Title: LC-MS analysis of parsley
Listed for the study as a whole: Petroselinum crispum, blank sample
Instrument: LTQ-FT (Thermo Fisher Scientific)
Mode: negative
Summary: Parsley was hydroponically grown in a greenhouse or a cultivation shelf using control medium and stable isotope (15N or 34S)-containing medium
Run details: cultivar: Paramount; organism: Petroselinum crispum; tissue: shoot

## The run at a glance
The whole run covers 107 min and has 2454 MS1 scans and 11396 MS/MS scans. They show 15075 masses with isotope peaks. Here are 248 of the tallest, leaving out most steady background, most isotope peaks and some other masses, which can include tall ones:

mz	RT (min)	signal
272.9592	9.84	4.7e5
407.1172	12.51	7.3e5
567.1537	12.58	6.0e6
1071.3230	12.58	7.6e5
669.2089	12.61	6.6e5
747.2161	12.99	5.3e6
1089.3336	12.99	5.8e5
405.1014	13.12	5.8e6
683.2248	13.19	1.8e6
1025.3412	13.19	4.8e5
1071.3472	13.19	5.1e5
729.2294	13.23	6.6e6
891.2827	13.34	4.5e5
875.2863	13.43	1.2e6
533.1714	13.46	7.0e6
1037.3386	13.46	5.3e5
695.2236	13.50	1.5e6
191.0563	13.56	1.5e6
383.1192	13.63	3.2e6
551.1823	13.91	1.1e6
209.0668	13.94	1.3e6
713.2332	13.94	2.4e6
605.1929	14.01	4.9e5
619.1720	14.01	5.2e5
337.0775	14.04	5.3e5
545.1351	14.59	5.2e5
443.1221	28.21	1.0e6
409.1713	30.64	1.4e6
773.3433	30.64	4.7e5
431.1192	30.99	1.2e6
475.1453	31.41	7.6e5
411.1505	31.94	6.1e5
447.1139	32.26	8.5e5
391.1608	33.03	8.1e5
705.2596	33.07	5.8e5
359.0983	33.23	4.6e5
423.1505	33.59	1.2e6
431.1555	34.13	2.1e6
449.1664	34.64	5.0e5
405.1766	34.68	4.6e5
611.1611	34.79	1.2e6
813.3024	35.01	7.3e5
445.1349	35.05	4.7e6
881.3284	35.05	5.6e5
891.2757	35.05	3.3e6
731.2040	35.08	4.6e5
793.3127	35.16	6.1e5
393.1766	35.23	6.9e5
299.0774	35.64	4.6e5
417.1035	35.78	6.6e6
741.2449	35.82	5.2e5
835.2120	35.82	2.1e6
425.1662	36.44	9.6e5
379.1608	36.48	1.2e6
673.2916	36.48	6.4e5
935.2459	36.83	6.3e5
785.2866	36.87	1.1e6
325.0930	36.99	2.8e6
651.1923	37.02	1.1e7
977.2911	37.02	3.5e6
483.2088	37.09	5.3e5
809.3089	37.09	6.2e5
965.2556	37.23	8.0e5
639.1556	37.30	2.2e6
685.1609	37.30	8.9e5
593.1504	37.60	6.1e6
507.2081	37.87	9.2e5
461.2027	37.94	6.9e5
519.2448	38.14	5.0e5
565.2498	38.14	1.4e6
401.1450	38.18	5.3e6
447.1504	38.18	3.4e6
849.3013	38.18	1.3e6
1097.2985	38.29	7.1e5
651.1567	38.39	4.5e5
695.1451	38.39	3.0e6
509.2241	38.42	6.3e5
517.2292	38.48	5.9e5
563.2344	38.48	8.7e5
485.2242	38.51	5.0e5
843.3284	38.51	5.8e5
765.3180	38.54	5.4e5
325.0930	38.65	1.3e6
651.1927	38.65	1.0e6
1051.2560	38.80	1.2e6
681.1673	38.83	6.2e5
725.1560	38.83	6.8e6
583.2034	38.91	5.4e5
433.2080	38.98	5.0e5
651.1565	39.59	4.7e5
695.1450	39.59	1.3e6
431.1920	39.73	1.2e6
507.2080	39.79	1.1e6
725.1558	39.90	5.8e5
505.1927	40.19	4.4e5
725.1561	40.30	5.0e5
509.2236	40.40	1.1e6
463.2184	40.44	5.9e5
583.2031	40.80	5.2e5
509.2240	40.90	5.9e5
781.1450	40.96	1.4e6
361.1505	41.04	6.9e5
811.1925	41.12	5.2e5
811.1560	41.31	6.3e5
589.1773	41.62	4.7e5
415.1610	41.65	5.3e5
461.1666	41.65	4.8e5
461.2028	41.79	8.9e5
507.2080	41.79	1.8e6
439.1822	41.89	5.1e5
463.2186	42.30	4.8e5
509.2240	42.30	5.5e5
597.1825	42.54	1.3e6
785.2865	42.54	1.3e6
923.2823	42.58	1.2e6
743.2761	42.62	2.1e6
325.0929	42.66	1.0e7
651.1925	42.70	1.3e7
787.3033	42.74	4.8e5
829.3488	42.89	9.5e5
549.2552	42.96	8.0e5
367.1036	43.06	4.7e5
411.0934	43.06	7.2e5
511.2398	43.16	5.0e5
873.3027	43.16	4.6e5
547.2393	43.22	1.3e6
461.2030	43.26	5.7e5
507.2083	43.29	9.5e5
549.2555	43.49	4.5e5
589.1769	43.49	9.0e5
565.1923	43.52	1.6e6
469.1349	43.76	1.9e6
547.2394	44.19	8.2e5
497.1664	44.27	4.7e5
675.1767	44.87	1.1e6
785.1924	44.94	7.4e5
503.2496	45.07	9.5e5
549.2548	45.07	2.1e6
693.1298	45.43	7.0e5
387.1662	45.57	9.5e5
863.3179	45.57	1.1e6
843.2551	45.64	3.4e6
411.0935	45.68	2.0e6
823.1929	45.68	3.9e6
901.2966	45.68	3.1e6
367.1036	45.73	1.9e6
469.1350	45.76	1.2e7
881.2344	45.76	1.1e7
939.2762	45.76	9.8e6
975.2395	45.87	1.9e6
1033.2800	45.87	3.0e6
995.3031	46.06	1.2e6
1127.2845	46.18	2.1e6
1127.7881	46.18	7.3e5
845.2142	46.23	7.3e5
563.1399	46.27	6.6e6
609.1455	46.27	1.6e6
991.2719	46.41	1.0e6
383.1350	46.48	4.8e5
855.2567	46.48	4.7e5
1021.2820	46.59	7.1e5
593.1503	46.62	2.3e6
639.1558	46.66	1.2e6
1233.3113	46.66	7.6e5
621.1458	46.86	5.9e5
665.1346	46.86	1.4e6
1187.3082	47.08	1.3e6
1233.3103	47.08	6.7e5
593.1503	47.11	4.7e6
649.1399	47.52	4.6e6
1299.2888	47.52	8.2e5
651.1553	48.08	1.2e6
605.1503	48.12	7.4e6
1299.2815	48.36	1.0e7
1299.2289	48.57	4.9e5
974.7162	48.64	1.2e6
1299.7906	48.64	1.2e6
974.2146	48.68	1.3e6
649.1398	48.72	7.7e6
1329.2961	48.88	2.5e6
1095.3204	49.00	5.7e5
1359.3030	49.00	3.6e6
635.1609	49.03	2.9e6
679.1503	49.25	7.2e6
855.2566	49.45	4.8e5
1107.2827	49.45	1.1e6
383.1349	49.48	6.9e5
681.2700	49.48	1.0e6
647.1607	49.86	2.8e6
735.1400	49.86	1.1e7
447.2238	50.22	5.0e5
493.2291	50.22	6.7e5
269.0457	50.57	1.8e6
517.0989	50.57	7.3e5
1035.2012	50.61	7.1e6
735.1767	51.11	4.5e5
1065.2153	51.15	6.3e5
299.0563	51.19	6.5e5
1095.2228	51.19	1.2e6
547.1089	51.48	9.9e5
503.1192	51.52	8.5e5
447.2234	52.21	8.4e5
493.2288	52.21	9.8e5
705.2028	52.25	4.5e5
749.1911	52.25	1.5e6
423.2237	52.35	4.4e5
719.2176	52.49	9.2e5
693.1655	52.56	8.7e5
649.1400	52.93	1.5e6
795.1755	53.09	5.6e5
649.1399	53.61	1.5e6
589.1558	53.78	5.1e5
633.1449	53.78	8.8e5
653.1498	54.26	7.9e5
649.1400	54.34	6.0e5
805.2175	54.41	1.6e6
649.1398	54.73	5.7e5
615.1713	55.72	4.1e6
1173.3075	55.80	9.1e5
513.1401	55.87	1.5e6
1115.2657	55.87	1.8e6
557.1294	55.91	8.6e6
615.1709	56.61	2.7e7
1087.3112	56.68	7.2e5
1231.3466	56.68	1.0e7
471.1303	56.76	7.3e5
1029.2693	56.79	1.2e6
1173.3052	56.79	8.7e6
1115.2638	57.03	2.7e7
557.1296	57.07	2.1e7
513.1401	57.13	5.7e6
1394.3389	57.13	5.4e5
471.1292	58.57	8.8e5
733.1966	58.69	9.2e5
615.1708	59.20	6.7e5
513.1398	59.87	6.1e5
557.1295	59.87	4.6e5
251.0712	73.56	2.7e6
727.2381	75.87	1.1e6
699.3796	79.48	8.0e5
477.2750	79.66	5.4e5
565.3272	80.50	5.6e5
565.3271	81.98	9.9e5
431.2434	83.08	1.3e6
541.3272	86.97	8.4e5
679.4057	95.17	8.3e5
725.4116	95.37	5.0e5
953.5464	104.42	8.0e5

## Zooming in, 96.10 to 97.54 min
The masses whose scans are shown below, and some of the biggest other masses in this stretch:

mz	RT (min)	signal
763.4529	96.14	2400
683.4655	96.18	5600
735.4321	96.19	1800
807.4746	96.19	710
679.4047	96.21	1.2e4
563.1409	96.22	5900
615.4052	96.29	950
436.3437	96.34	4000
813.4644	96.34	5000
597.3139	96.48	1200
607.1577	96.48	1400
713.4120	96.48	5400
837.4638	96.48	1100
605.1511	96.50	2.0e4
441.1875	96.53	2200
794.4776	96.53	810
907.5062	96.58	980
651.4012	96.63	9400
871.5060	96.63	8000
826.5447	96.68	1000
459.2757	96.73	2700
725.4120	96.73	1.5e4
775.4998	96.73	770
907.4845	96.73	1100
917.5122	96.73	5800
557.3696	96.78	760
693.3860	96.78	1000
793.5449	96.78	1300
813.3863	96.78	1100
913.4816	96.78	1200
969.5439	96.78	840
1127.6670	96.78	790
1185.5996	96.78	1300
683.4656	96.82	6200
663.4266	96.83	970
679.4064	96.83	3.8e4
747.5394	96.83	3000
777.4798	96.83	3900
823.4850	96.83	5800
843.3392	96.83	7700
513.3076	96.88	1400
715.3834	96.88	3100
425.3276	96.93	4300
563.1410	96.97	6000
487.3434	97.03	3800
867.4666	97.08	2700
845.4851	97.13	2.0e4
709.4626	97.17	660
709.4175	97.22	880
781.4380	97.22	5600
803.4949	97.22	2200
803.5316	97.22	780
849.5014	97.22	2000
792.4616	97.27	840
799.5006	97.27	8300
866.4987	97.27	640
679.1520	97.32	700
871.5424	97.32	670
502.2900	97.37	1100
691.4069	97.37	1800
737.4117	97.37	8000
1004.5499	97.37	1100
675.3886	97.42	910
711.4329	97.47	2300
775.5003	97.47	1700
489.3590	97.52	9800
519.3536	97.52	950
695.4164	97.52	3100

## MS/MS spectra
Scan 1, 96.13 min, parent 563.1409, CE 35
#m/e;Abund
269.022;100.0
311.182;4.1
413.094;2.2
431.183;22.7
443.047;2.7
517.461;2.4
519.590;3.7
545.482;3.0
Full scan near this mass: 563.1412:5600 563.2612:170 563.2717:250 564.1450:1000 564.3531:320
Tentative composition C26H27O14-. This scan alone may not settle the call.

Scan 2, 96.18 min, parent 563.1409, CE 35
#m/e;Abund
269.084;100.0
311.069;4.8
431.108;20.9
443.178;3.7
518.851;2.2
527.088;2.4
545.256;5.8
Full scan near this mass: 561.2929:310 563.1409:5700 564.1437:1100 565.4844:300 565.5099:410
Tentative composition C26H27O14-. This scan alone may not settle the call.

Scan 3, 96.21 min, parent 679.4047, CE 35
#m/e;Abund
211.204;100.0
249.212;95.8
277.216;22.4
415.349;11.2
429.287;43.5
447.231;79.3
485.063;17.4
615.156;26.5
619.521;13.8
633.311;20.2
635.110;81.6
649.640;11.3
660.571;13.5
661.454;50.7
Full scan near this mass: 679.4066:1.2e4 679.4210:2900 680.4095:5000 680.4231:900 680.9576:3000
Tentative composition C37H59O11-. Some main peaks are unassigned, so the spectrum may be mixed.

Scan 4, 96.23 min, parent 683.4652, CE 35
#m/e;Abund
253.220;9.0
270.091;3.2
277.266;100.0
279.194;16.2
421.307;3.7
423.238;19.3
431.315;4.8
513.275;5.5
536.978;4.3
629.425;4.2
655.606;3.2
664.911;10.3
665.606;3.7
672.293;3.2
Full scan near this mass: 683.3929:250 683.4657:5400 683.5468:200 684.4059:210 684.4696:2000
A weak lead: PA 35:3, C38H69O8P, [M-H]-.
Fragment ions: 431.315: C27H43O4-

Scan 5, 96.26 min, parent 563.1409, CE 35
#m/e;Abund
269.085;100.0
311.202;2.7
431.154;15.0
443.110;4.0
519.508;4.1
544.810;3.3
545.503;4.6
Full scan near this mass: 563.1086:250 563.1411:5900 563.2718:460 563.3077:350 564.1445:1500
Tentative composition C26H27O14-. This scan alone may not settle the call.

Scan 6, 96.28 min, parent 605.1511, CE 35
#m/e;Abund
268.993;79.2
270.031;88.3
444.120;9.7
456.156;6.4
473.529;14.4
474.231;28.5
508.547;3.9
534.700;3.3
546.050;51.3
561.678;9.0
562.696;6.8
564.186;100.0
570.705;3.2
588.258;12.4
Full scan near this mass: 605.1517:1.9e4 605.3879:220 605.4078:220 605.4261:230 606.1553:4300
Tentative composition C28H29O15-. This scan alone may not settle the call. Some main peaks are unassigned, so the spectrum may be mixed.

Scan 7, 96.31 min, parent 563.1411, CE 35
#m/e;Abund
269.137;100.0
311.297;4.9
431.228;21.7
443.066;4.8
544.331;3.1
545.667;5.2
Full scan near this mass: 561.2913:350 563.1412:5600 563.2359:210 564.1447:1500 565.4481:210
Tentative composition C26H27O14-. This scan alone may not settle the call.

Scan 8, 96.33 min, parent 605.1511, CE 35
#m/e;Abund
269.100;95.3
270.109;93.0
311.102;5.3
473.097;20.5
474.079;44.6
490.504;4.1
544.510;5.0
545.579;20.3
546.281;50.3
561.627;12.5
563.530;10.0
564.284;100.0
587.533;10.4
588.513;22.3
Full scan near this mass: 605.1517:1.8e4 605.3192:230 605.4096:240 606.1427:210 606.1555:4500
Tentative composition C28H29O15-. This scan alone may not settle the call. Some main peaks are unassigned, so the spectrum may be mixed.

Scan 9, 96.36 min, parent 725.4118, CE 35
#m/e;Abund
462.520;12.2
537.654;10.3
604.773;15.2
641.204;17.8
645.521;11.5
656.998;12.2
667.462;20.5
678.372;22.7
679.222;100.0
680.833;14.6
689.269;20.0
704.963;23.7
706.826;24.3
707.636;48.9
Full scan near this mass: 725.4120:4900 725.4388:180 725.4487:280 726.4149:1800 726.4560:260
Tentative composition C38H61O13-. Some main peaks are unassigned, so the spectrum may be mixed.

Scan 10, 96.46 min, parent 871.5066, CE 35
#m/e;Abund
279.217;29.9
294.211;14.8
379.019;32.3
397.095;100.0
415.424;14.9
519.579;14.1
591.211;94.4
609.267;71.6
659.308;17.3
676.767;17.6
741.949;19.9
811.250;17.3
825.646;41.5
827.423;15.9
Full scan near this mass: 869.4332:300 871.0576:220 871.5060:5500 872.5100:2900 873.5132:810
Tentative composition C45H75O16-. This scan alone may not settle the call. Some main peaks are unassigned, so the spectrum may be mixed.

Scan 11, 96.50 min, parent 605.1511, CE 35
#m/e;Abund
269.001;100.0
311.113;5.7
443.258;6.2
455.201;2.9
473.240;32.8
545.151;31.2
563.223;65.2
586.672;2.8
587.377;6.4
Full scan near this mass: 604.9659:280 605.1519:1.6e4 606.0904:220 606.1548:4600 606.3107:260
Tentative composition C28H29O15-.

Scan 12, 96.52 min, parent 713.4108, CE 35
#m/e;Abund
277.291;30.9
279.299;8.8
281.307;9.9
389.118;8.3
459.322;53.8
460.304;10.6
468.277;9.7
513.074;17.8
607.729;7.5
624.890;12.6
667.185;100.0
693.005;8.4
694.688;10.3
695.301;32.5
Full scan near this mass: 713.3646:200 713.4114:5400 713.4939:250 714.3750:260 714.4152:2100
Tentative composition C37H61O13-. This scan alone may not settle the call. Some main peaks are unassigned, so the spectrum may be mixed.

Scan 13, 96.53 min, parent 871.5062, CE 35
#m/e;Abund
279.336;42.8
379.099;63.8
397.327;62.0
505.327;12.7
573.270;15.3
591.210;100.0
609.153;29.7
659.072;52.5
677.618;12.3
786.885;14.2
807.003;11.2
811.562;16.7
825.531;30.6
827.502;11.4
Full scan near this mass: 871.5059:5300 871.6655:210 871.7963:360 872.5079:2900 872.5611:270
Tentative composition C45H75O16-. This scan alone may not settle the call. Some main peaks are unassigned, so the spectrum may be mixed.

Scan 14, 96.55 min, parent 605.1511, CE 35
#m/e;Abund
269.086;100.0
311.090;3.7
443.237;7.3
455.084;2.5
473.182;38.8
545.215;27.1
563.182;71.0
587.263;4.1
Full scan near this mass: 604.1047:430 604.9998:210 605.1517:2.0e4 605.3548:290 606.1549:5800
Tentative composition C28H29O15-. This scan alone may not settle the call.

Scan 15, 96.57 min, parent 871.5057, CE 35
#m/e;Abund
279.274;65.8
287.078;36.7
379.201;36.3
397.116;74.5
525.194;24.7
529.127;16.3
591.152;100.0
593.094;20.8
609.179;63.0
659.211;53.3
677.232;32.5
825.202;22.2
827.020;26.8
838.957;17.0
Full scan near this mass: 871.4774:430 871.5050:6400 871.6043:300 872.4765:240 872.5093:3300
Tentative composition C45H75O16-. This scan alone may not settle the call. Some main peaks are unassigned, so the spectrum may be mixed.

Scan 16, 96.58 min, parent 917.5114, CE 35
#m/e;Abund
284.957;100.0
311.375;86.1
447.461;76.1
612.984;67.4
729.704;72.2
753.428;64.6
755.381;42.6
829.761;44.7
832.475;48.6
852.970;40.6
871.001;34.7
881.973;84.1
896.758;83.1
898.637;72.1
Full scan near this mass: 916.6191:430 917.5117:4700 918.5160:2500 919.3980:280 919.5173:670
Tentative composition C46H77O18-. This scan alone may not settle the call. Some main peaks are unassigned, so the spectrum may be mixed.

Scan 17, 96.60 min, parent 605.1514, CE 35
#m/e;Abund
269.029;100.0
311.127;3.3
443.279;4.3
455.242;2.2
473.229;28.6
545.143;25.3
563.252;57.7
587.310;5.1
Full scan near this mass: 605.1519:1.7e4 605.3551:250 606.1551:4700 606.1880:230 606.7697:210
Tentative composition C28H29O15-. This scan alone may not settle the call. Some main peaks are unassigned, so the spectrum may be mixed.

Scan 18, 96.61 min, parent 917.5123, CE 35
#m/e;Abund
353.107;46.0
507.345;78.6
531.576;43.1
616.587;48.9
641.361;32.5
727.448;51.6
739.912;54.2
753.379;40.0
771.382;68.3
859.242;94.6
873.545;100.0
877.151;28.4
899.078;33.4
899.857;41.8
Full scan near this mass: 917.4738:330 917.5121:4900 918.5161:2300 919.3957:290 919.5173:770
Tentative composition C46H77O18-. This scan alone may not settle the call. Some main peaks are unassigned, so the spectrum may be mixed.

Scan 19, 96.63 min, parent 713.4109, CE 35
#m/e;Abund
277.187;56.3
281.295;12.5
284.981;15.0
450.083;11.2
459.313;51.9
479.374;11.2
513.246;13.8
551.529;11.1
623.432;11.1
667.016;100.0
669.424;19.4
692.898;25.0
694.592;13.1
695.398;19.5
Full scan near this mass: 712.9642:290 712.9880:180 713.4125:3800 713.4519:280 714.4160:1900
Tentative composition C37H61O13-. This scan alone may not settle the call. Some main peaks are unassigned, so the spectrum may be mixed.

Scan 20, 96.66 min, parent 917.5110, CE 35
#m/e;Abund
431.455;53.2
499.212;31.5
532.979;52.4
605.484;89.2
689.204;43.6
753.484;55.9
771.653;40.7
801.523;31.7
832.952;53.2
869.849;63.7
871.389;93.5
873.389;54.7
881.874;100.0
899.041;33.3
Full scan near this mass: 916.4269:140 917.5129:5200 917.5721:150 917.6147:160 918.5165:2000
Tentative composition C46H77O18-. This scan alone may not settle the call. Some main peaks are unassigned, so the spectrum may be mixed.

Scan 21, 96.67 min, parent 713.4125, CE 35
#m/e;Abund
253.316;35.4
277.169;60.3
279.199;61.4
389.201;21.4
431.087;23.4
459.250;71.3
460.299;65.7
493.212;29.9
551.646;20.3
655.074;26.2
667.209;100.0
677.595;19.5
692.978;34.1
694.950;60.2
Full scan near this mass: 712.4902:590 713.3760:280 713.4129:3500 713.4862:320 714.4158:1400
Tentative composition C37H61O13-. This scan alone may not settle the call. Some main peaks are unassigned, so the spectrum may be mixed.

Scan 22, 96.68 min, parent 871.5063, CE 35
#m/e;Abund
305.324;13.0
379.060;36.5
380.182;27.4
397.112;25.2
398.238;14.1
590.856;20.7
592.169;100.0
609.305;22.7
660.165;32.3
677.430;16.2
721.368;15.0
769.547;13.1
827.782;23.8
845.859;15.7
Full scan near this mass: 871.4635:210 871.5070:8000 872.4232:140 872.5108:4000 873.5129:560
Tentative composition C45H75O16-. Some main peaks are unassigned, so the spectrum may be mixed.

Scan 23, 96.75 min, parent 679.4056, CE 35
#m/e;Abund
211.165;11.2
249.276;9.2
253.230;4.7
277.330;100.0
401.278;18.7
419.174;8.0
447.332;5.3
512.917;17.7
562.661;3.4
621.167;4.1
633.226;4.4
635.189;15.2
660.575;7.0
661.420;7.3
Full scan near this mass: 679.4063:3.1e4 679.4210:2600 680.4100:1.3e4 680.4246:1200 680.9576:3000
Tentative composition C37H59O11-. Some main peaks are unassigned, so the spectrum may be mixed.

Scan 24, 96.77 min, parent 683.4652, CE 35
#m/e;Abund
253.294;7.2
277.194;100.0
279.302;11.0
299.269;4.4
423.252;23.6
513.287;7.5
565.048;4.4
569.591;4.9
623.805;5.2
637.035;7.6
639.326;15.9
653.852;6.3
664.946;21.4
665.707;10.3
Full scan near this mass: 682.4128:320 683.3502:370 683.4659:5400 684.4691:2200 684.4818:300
Tentative composition C38H68O8P-.
Fragment ions: 277.194: C14H30O3P-; 423.252: C20H40O7P-

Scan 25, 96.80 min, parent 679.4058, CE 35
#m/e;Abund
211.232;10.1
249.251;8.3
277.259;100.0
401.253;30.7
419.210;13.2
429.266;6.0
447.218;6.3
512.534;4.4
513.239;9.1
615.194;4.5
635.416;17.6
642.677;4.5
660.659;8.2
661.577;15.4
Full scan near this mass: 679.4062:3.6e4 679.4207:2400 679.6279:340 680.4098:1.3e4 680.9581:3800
Tentative composition C37H59O11-. Some main peaks are unassigned, so the spectrum may be mixed.

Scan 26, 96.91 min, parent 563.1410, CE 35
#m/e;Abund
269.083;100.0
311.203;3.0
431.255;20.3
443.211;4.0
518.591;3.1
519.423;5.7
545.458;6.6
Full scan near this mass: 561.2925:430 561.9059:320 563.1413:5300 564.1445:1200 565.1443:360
Likely formula C26H28O14 ([M-H]-, ion C26H27O14-). This scan alone may not settle the call.
Fragment ions: 269.083: C16H13O4-
Chance of each structure for C26H28O14 [M-H]-: Apiin, O=c1cc(-c2ccc(O)cc2)oc2cc(OC3OC(CO)C(O)C(O)C3OC3OCC(O)(CO)C3O)cc(O)c12 (0.14); something else (0.86)

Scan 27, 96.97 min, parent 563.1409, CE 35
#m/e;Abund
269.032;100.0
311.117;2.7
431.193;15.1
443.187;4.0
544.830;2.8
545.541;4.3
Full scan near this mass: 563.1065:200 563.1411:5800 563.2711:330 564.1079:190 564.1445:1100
Composition C26H27O14-; not identified further. This scan alone may not settle the call.

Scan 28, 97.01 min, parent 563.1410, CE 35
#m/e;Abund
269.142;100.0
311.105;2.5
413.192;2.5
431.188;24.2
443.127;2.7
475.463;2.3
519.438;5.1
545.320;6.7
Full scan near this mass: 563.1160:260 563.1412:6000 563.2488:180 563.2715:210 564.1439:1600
Composition C26H27O14-; not identified further. This scan alone may not settle the call. Some main peaks are unassigned, so the spectrum may be mixed.

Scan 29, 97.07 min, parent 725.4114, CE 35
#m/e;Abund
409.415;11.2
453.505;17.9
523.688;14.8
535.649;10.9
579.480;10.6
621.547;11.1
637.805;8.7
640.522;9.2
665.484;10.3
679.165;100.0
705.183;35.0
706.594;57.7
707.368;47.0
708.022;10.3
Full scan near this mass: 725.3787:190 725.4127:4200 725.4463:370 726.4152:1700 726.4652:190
This mass peaks at the same time as that of scan 23, and the two masses fit one molecule, C37H60O11, as [M-H]- there and [M+HCOO]- here. That would make the ion C38H61O13-.

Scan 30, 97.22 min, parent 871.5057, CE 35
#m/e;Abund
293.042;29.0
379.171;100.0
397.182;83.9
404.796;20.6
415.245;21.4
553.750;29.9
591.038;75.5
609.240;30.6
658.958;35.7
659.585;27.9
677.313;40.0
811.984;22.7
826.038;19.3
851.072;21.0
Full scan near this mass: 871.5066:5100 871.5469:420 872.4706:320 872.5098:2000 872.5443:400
Tentative composition C45H75O16-. Some main peaks are unassigned, so the spectrum may be mixed.

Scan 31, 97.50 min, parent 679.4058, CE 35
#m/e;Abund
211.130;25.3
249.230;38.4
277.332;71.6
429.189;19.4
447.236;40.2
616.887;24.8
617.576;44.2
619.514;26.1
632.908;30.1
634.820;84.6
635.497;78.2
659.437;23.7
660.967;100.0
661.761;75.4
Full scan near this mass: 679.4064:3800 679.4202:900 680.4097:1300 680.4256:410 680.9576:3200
Tentative composition C37H59O11-. Some main peaks are unassigned, so the spectrum may be mixed.

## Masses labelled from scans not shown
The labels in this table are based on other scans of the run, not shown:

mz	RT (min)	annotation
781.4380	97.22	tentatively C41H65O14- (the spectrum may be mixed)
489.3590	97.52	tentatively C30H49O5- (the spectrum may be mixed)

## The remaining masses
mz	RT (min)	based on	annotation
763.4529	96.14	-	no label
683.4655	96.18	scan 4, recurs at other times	tentatively PA 35:3, C38H69O8P [M-H]- (perhaps background, or a peak's tail)
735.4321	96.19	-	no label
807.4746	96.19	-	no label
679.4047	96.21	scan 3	tentatively C37H59O11- (the spectrum may be mixed)
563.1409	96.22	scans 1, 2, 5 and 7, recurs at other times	tentatively C26H27O14- (perhaps background, or a peak's tail)
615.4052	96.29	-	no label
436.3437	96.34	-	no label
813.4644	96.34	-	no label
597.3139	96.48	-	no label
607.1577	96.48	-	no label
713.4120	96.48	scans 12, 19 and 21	tentatively C37H61O13- (the spectrum may be mixed)
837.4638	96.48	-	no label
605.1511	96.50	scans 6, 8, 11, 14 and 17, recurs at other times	tentatively C28H29O15- (the spectrum may be mixed) (perhaps background, or a peak's tail)
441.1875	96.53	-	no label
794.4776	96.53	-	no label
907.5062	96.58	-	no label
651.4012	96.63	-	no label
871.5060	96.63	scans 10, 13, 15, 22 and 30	tentatively C45H75O16- (the spectrum may be mixed)
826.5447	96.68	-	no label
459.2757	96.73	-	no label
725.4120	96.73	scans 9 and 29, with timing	probably [M+HCOO]- of the molecule that gives 679.4064 (tentatively C37H60O11)
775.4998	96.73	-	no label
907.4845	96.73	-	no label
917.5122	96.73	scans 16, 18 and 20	tentatively C46H77O18- (the spectrum may be mixed)
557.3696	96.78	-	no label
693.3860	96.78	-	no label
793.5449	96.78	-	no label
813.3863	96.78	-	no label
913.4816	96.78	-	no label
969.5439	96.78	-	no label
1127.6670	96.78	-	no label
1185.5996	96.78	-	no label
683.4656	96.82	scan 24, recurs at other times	tentatively C38H68O8P- (perhaps background, or a peak's tail)
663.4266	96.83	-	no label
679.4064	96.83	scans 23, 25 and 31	tentatively C37H59O11- (the spectrum may be mixed), which with 725.4120 and 715.3834 fits [M-H]- of C37H60O11
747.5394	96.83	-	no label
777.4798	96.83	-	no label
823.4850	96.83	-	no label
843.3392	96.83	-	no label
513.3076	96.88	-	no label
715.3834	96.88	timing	probably [M+Cl]- of the molecule that gives 679.4064 (tentatively C37H60O11)
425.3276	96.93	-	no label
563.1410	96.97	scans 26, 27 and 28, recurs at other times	probably C26H28O14 [M-H]- (perhaps background, or a peak's tail)
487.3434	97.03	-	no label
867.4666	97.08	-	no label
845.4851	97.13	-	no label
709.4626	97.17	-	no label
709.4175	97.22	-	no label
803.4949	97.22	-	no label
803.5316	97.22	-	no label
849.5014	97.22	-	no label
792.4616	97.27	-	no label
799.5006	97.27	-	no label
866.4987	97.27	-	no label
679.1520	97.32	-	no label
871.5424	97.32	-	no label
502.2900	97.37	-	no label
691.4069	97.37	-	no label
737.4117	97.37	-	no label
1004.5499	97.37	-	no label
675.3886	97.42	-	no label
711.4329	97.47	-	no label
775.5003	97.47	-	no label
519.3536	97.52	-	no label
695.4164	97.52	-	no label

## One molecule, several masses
- At 96.83 min, 3 masses probably come from one molecule, C37H60O11: 679.4064 [M-H]-, 725.4120 [M+HCOO]- and 715.3834 [M+Cl]-.